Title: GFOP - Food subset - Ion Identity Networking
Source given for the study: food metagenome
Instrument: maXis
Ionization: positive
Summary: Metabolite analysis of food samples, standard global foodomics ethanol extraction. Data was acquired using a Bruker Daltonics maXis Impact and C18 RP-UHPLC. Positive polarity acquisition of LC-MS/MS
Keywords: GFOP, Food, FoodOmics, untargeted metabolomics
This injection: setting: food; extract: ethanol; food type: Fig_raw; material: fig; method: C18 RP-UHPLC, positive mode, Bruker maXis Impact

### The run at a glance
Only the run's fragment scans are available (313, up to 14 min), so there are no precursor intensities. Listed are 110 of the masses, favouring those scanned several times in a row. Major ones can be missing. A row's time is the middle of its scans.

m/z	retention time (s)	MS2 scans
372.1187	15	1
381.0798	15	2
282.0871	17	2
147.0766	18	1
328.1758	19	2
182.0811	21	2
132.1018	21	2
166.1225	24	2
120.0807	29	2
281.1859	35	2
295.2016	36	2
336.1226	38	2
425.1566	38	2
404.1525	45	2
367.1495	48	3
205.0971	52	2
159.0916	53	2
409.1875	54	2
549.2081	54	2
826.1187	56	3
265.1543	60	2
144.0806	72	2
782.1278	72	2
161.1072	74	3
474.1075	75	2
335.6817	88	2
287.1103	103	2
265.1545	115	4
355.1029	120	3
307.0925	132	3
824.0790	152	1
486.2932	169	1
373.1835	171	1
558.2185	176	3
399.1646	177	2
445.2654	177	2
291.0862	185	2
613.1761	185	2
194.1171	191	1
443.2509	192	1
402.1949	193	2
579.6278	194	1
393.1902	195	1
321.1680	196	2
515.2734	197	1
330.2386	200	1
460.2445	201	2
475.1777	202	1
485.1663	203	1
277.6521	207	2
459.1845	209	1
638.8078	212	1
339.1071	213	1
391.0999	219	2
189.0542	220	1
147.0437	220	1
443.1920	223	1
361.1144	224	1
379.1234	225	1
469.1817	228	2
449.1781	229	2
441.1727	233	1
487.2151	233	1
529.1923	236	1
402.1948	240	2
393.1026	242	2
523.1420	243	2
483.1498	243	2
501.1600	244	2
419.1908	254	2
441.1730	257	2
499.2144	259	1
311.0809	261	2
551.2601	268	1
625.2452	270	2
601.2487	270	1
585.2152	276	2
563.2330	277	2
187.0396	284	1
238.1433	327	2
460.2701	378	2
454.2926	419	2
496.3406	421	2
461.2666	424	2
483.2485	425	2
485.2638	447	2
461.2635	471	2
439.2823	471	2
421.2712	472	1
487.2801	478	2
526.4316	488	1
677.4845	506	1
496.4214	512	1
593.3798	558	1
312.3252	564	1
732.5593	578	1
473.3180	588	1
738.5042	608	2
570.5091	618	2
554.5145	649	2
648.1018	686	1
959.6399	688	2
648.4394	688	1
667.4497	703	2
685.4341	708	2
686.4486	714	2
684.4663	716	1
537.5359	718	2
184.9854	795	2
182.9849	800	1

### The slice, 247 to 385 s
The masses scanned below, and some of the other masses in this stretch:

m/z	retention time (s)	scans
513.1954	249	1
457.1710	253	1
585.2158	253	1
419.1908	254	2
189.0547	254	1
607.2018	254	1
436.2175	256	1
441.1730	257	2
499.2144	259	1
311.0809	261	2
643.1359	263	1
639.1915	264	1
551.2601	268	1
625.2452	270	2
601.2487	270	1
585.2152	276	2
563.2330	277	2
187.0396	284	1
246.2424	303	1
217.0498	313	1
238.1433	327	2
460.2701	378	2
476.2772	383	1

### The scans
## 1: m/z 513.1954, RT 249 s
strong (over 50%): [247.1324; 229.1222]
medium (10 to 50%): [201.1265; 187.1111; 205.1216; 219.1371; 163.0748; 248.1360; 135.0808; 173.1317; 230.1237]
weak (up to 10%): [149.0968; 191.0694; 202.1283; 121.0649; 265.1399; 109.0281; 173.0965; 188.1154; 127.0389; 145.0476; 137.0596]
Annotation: Composition C24H33O12+; not identified further. Confidence 0.99. Class: Prenol lipids.
Peak formulas, by exact mass:
- 247.1324: C15H19O3+
- 229.1222: C15H17O2+
- 219.1371: C14H19O2+
- 205.1216: C13H17O2+
- 201.1265: C14H17O+
- 191.0694: C11H11O3+
- 187.1111: C13H15O+
- 173.1317: C13H17+
- 173.0965: C12H13O+
- 163.0748: C10H11O2+
- 149.0968: C10H13O+
- 135.0808: C9H11O+
- 127.0389: C6H7O3+
- 121.0649: C8H9O+
- 109.0281: C6H5O2+

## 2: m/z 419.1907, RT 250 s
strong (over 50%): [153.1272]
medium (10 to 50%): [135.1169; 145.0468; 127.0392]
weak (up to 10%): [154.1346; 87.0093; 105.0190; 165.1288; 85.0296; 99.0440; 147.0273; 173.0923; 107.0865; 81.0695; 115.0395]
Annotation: Ion formula probably C19H31O10+. Confidence 0.75.
Peak formulas, by exact mass:
- 153.1272: C10H17O+
- 135.1169: C10H15+
- 127.0392: C6H7O3+
- 115.0395: C5H7O3+
- 105.0190: C3H5O4+
- 99.0440: C5H7O2+
- 81.0695: C6H9+

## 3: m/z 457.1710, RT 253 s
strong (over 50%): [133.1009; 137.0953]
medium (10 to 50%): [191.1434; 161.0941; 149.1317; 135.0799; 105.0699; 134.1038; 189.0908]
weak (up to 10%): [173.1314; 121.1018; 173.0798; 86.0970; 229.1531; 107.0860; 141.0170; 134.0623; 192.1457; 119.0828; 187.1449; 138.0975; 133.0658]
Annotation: Small ions: 149.1317 C11H17+, 133.1009 C10H13+, 121.1018 C9H13+, 107.0860 C8H11+, 105.0699 C8H9+, 86.0970 C5H12N+.

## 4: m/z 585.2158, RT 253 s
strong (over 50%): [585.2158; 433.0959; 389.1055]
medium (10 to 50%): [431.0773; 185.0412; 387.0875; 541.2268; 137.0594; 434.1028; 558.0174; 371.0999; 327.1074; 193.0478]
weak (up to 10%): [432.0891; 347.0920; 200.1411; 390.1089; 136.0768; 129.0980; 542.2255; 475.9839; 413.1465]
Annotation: Likely formula C25H38O14 ([M+Na]+, ion C25H38NaO14+). Confidence 0.95.
Peak formulas, by exact mass:
- 585.2158: precursor
- 541.2268: C24H38NaO12+
- 434.1028: C15H23NaO13+•
- 431.0773: C15H20NaO13+
- 389.1055: C14H22NaO11+
- 327.1074: C15H19O8+
- 193.0478: C8H10NaO4+
- 185.0412: C6H10NaO5+
- 137.0594: C8H9O2+

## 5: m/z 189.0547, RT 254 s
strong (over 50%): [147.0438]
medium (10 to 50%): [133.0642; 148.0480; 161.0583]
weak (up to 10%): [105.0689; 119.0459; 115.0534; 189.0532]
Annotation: Composition C11H9O3+; not identified further. Confidence 1.00.
Structure candidates for C11H8O3 [M+H]+, most likely first:
- 3,4-dihydrofuro[2,3-h]chromen-2-one, O=C1CCc2ccc3occc3c2O1, p=0.13
- other, p=0.87
Peak formulas, by exact mass:
- 189.0532: precursor
- 147.0438: C9H7O2+
- 133.0642: C9H9O+
- 115.0534: C9H7+
- 105.0689: C8H9+

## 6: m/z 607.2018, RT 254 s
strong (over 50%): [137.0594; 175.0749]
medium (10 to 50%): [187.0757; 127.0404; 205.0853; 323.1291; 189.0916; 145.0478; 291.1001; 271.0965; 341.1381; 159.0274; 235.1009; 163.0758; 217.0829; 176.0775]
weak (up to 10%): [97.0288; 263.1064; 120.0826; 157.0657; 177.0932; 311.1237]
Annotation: Likely formula C29H34O14 ([M+H]+, ion C29H35O14+). Confidence 0.91. Class: Lignan glycosides.
Structure candidates for C29H34O14 [M+H]+, most likely first:
- COc1cc(C2OCC3C(c4ccc(OC5OC(COC(=O)CC(=O)O)C(O)C(O)C5O)c(OC)c4)OCC23)ccc1O (in silico), p=0.15
- other, p=0.85
Peak formulas, by exact mass:
- 341.1381: C20H21O5+
- 323.1291: C20H19O4+
- 291.1001: C19H15O3+
- 271.0965: C16H15O4+
- 263.1064: C18H15O2+
- 205.0853: C12H13O3+
- 189.0916: C12H13O2+
- 187.0757: C12H11O2+
- 175.0749: C11H11O2+
- 163.0758: C10H11O2+
- 137.0594: C8H9O2+
- 97.0288: C5H5O2+

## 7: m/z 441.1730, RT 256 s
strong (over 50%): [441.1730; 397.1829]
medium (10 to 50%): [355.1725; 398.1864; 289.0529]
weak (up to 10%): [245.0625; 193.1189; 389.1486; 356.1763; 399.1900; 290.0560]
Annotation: Likely formula C19H30O10 ([M+Na]+, ion C19H30NaO10+). Confidence 0.92.
Peak formulas, by exact mass:
- 441.1730: precursor
- 397.1829: C18H30NaO8+
- 355.1725: C16H28NaO7+
- 289.0529: C9H14NaO9+
- 245.0625: C8H14NaO7+
- 193.1189: C10H18NaO2+

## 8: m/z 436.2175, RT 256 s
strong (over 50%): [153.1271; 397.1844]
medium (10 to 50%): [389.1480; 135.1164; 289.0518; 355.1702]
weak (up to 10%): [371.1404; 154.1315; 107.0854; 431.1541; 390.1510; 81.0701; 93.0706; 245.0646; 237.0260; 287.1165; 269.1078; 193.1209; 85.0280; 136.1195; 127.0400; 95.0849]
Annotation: Elutes with scan 7, and the two masses fit one molecule, C19H30O10, as [M+Na]+ there and [M+NH4]+ here. That would make the ion C19H34NO10+.
Peak formulas, by exact mass:
- 153.1271: C10H17O+
- 135.1164: C10H15+
- 107.0854: C8H11+
- 81.0701: C6H9+

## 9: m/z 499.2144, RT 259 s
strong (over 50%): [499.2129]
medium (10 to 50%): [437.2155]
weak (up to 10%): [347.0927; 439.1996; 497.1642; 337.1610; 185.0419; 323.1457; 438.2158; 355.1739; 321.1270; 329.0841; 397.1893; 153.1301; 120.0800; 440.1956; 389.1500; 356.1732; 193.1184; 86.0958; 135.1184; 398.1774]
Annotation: Precursor loses C6H10O5 to 337.1610. Small ions: 120.0800 C8H10N+, 86.0958 C5H12N+. Commonly read as 120.0800 (phenylalanine immonium), though other structures fit.

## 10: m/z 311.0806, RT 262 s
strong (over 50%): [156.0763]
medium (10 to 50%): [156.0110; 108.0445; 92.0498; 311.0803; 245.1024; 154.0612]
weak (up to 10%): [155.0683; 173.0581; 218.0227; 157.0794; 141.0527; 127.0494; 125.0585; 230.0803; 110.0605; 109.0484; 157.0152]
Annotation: [M+H]+ of C12H14N4O4S, probably Sulfadimethoxine, COc1cc(NS(=O)(=O)c2ccc(N)cc2)nc(OC)n1. Confidence 0.79. Class: Benzene and substituted derivatives.
Structure candidates for C12H14N4O4S [M+H]+, most likely first:
- Sulfadimethoxine, COc1cc(NS(=O)(=O)c2ccc(N)cc2)nc(OC)n1, p=0.79
- sulphamoprine, COc1cc(OC)nc(NS(=O)(=O)c2ccc(N)cc2)n1, p=0.09
- Sulfadoxine, COc1ncnc(NS(=O)(=O)c2ccc(N)cc2)c1OC, p=0.05
- other, p=0.07
Peak formulas, by exact mass:
- 311.0803: precursor
- 245.1024: C12H13N4O2+
- 218.0227: C6H8N3O4S+
- 156.0763: C6H10N3O2+
- 156.0110: C6H6NO2S+
- 154.0612: C6H8N3O2+
- 108.0445: C6H6NO+
- 92.0498: C6H6N+

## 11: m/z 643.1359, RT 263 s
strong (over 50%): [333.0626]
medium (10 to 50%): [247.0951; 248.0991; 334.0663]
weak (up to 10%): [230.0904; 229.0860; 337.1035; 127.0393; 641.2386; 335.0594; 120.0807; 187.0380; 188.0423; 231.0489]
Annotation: Elutes with scan 10, and the two masses fit one molecule, C12H14N4O4S, as [M+H]+ there and [2M+Na]+ here. So this ion is probably C24H28N8NaO8S2+.
Peak formulas, by exact mass:
- 127.0393: C6H7O3+

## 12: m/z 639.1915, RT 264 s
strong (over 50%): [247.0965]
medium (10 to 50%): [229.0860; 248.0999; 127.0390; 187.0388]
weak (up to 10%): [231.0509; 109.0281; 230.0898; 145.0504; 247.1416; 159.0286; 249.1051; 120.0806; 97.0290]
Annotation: Composition C29H35O16+; not identified further. Confidence 0.98.
Peak formulas, by exact mass:
- 247.0965: C14H15O4+
- 229.0860: C14H13O3+
- 187.0388: C11H7O3+
- 145.0504: C6H9O4+
- 127.0390: C6H7O3+
- 109.0281: C6H5O2+

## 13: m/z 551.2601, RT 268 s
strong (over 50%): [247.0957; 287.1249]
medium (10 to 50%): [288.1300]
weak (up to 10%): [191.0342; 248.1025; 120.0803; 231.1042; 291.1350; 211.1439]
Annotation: Ion formula probably C30H40NaO8+. A better scan would help confirm this. Confidence 0.87.
Peak formulas, by exact mass:
- 291.1350: C18H20NaO2+
- 287.1249: C15H20NaO4+
- 247.0957: C14H15O4+
- 191.0342: C10H7O4+

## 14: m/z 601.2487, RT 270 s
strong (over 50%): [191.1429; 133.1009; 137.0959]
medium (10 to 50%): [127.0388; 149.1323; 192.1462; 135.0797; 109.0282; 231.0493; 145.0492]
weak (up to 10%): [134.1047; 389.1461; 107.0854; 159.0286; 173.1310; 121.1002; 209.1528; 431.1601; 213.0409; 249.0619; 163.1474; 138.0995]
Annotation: Likely formula C28H40O14 ([M+H]+, ion C28H41O14+). Confidence 0.94.
Structure candidates for C28H40O14 [M+H]+, most likely first:
- CC1=CC(=O)CC(C)(C)C1C=CC(C)OC1OC(COC(=O)CC(=O)O)C(O)C(OC(=O)CC(C)(O)CC(=O)O)C1O (in silico), p=0.19
- other, p=0.81
Peak formulas, by exact mass:
- 231.0493: C9H11O7+
- 209.1528: C13H21O2+
- 191.1429: C13H19O+
- 163.1474: C12H19+
- 159.0286: C6H7O5+
- 149.1323: C11H17+
- 145.0492: C6H9O4+
- 137.0959: C9H13O+
- 135.0797: C9H11O+
- 133.1009: C10H13+
- 127.0388: C6H7O3+
- 121.1002: C9H13+
- 109.0282: C6H5O2+
- 107.0854: C8H11+

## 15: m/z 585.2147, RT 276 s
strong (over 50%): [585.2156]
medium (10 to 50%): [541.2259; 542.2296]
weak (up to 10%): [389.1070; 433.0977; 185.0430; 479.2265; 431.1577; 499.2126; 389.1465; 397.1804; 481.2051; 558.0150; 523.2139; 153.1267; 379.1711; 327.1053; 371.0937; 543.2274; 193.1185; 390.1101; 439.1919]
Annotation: Likely formula C25H38O14 ([M+Na]+, ion C25H38NaO14+). Confidence 0.78.
Peak formulas, by exact mass:
- 585.2156: precursor
- 541.2259: C24H38NaO12+
- 523.2139: C24H36NaO11+
- 499.2126: C22H36NaO11+
- 479.2265: C23H36NaO9+
- 433.0977: C17H21O13+
- 379.1711: C18H28NaO7+
- 371.0937: C14H20NaO10+
- 327.1053: C13H20NaO8+
- 153.1267: C10H17O+

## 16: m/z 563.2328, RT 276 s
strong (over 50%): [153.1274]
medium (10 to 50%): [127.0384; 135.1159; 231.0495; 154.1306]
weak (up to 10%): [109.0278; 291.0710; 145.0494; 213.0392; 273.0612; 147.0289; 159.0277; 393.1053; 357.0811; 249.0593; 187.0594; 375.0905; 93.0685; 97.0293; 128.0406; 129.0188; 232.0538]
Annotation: Appears at about the same time as scan 15, and together they fit one molecule, C25H38O14, as [M+Na]+ there and [M+H]+ here. The ion is then C25H39O14+.
Peak formulas, by exact mass:
- 291.0710: C11H15O9+
- 273.0612: C11H13O8+
- 231.0495: C9H11O7+
- 213.0392: C9H9O6+
- 153.1274: C10H17O+
- 147.0289: C5H7O5+
- 145.0494: C6H9O4+
- 135.1159: C10H15+
- 127.0384: C6H7O3+
- 109.0278: C6H5O2+

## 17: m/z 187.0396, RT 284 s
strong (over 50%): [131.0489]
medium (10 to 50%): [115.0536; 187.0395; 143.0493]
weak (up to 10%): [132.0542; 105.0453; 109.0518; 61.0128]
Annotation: Likely formula C11H6O3 ([M+H]+, ion C11H7O3+). Confidence 0.98. Class: Coumarins and derivatives.
Structure candidates for C11H6O3 [M+H]+, most likely first:
- pyrano[3,2-b][1]benzofuran-2-one, O=c1ccc2oc3ccccc3c2o1, p=0.18
- Psoralen, O=c1ccc2cc3ccoc3cc2o1, p=0.14
- furo[2,3-g]chromen-2-one, O=c1cc2cc3occcc3cc2o1, p=0.05
- Bakuchicin, O=c1ccc2c(ccc3ccoc32)o1, p=0.05
- angelicin, O=c1ccc2ccc3occc3c2o1, p=0.04
- other, p=0.54
Peak formulas, by exact mass:
- 187.0395: precursor
- 143.0493: C10H7O+
- 131.0489: C9H7O+
- 115.0536: C9H7+

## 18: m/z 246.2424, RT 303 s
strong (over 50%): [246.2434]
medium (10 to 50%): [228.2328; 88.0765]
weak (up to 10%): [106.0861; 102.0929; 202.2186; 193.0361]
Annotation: Composition C14H32NO2+; not identified further. A better scan would help confirm this. Confidence 0.98.
Peak formulas, by exact mass:
- 246.2434: precursor
- 228.2328: C14H30NO+

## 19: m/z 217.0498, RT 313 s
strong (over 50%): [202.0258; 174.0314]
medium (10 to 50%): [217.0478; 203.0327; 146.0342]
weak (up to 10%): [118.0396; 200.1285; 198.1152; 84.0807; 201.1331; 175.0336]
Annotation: [M+H]+ of C12H8O4; probably Bergapten, COc1c2ccoc2cc2oc(=O)ccc12 or a near isomer. Confidence 0.74. Class: Coumarins and derivatives.
Structure candidates for C12H8O4 [M+H]+, most likely first:
- Bergapten, COc1c2ccoc2cc2oc(=O)ccc12, p=0.46
- methoxsalen, COc1c2occc2cc2ccc(=O)oc12, p=0.06
- 4-methoxyfuro[2,3-f]chromen-7-one, COc1cc2oc(=O)ccc2c2occc12, p=0.06
- other, p=0.42
Peak formulas, by exact mass:
- 217.0478: precursor
- 202.0258: C11H6O4+•
- 174.0314: C10H6O3+•

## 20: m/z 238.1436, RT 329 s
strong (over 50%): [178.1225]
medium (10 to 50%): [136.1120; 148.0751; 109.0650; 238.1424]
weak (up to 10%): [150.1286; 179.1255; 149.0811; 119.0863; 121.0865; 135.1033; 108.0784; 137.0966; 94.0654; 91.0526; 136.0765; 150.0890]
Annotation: Likely formula C13H19NO3 ([M+H]+, ion C13H20NO3+). Confidence 0.86.
Peak formulas, by exact mass:
- 238.1424: precursor
- 178.1225: C11H16NO+
- 150.1286: C10H16N+
- 148.0751: C9H10NO+
- 136.1120: C9H14N+
- 121.0865: C5H13O3+
- 119.0863: C9H11+
- 109.0650: C7H9O+

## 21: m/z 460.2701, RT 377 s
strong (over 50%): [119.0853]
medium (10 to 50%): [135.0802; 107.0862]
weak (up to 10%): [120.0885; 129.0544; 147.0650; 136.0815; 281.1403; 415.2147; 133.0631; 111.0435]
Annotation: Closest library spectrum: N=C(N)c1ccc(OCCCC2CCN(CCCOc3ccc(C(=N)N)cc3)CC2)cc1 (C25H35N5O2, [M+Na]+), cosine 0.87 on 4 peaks; too weak to name it. Small ions: 135.0802 C9H11O+, 129.0544 C6H9O3+, 119.0853 C9H11+, 107.0862 C8H11+.

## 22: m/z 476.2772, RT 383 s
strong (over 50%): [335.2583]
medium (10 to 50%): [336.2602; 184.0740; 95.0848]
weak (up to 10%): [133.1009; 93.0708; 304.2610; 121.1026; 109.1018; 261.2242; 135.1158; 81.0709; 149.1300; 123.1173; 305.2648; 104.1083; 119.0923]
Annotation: Composition C23H43NO7P+; not identified further. Confidence 1.00. Class: Glycerophospholipids.
Peak formulas, by exact mass:
- 335.2583: C21H35O3+
- 184.0740: C5H15NO4P+
- 135.1158: C10H15+
- 133.1009: C10H13+
- 109.1018: C8H13+
- 95.0848: C7H11+

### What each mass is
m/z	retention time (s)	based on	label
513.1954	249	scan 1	C24H33O12+
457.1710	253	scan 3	not assigned
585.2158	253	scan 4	probably C25H38O14 [M+Na]+
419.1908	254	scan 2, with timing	probably [M+H]+ of the molecule that gives 436.2175 (C19H30O10)
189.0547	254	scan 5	C11H9O3+
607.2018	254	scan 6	probably C29H34O14 [M+H]+
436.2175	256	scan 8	probably C19H30O10 [M+NH4]+
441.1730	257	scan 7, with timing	probably [M+Na]+ of the molecule that gives 436.2175 (C19H30O10)
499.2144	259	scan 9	not assigned
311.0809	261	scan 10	likely Sulfadimethoxine, C12H14N4O4S [M+H]+, often an added standard
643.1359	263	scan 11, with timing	probably [2M+Na]+ of the molecule that gives 311.0809 (likely Sulfadimethoxine), often an added standard
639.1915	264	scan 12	C29H35O16+
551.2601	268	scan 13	tentatively C30H40NaO8+
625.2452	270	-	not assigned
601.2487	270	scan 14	probably C28H40O14 [M+H]+
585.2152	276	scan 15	probably C25H38O14 [M+Na]+
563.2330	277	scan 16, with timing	probably [M+H]+ of the molecule that gives 585.2152 (C25H38O14)
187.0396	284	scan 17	probably C11H6O3 [M+H]+
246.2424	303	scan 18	probably C14H32NO2+
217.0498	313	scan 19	likely Bergapten or an isomer, C12H8O4 [M+H]+
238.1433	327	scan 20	probably C13H19NO3 [M+H]+
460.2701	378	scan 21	not assigned
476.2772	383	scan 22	C23H43NO7P+

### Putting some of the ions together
- At 256 s, 3 masses probably come from one molecule, C19H30O10: 436.2175 [M+NH4]+, 419.1908 [M+H]+ and 441.1730 [M+Na]+.
- At 261 s, 2 masses probably come from one molecule, likely Sulfadimethoxine (C12H14N4O4S), often an added standard: 311.0809 [M+H]+ and 643.1359 [2M+Na]+.
- At 276 s, 2 masses probably come from one molecule, C25H38O14: 585.2152 [M+Na]+ and 563.2330 [M+H]+.